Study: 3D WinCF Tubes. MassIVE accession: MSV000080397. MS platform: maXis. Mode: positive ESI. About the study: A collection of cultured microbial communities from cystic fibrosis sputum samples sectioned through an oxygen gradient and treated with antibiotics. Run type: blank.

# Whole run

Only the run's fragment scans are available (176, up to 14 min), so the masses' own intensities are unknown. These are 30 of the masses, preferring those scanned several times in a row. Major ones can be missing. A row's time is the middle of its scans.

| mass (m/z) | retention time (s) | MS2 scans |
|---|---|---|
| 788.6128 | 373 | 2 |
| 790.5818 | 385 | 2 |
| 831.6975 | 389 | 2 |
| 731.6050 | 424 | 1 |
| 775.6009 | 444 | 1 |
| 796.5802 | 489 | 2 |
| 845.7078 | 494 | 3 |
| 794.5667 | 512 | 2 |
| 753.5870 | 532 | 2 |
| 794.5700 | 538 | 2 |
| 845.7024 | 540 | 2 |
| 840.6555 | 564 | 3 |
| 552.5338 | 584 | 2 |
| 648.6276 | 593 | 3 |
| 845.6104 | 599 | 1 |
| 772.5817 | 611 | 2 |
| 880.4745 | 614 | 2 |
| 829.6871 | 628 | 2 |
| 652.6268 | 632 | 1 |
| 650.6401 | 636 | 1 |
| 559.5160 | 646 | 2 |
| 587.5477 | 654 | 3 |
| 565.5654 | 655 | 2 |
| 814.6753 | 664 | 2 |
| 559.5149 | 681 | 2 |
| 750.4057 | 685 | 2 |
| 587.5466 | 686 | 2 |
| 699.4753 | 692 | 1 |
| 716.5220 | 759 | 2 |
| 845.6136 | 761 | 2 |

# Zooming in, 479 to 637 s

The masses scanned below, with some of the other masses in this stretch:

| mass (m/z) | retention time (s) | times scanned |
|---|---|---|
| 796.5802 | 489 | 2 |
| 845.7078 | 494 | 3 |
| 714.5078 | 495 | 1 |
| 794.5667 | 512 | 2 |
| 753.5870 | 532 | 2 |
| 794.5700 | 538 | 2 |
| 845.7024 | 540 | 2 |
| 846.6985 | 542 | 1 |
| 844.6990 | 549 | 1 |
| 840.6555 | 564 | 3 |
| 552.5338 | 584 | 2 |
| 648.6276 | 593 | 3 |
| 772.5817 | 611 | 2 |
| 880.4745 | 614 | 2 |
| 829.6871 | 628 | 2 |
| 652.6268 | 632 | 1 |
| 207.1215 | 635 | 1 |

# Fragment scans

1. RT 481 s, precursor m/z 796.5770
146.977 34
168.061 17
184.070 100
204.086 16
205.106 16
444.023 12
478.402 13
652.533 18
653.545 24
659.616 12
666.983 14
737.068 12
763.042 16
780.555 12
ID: Best ion formula, uncertain: C45H83NO8P+. This scan alone may not settle the call.

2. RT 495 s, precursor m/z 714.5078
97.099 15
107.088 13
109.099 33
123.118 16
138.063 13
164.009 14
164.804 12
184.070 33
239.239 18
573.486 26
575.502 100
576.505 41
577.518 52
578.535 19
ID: The ion is C39H73NO8P+.

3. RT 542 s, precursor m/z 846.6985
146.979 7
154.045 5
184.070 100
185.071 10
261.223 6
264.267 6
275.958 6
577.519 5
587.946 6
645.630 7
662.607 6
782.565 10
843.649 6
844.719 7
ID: Best ion formula, uncertain: C48H97NO8P+.

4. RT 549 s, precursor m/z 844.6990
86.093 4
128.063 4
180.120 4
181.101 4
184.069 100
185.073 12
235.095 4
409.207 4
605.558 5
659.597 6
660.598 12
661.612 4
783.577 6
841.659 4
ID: Best ion formula, uncertain: C48H96N2O7P+. What was isolated is the M+1 isotope of that ion.

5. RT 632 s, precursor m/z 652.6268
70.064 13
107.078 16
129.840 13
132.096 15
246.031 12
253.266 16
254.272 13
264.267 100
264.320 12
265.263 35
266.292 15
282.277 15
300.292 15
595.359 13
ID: Best ion formula, uncertain: C41H82NO4+. This scan alone may not settle the call.

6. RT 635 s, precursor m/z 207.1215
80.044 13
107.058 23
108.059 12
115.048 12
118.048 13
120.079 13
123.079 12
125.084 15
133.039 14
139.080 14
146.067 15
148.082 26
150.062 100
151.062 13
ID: Unassigned.

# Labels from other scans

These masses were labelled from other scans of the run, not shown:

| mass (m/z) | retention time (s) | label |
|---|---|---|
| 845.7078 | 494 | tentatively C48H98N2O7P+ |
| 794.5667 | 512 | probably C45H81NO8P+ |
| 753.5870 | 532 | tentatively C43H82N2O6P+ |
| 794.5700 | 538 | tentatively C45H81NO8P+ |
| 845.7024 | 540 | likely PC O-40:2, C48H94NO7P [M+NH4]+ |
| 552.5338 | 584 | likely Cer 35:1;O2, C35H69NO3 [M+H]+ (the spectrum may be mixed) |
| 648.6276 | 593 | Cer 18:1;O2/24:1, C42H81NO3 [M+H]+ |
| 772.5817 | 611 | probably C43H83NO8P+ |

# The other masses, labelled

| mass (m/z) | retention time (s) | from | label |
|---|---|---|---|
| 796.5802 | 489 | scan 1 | tentatively C45H83NO8P+ |
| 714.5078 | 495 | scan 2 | probably C39H73NO8P+ |
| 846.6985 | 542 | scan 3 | tentatively C48H97NO8P+ |
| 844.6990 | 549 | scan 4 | perhaps an isotope peak of C48H96N2O7P+ |
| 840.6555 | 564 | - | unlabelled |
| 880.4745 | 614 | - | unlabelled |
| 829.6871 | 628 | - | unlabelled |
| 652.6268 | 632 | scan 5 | tentatively C41H82NO4+ |
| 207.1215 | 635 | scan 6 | unlabelled |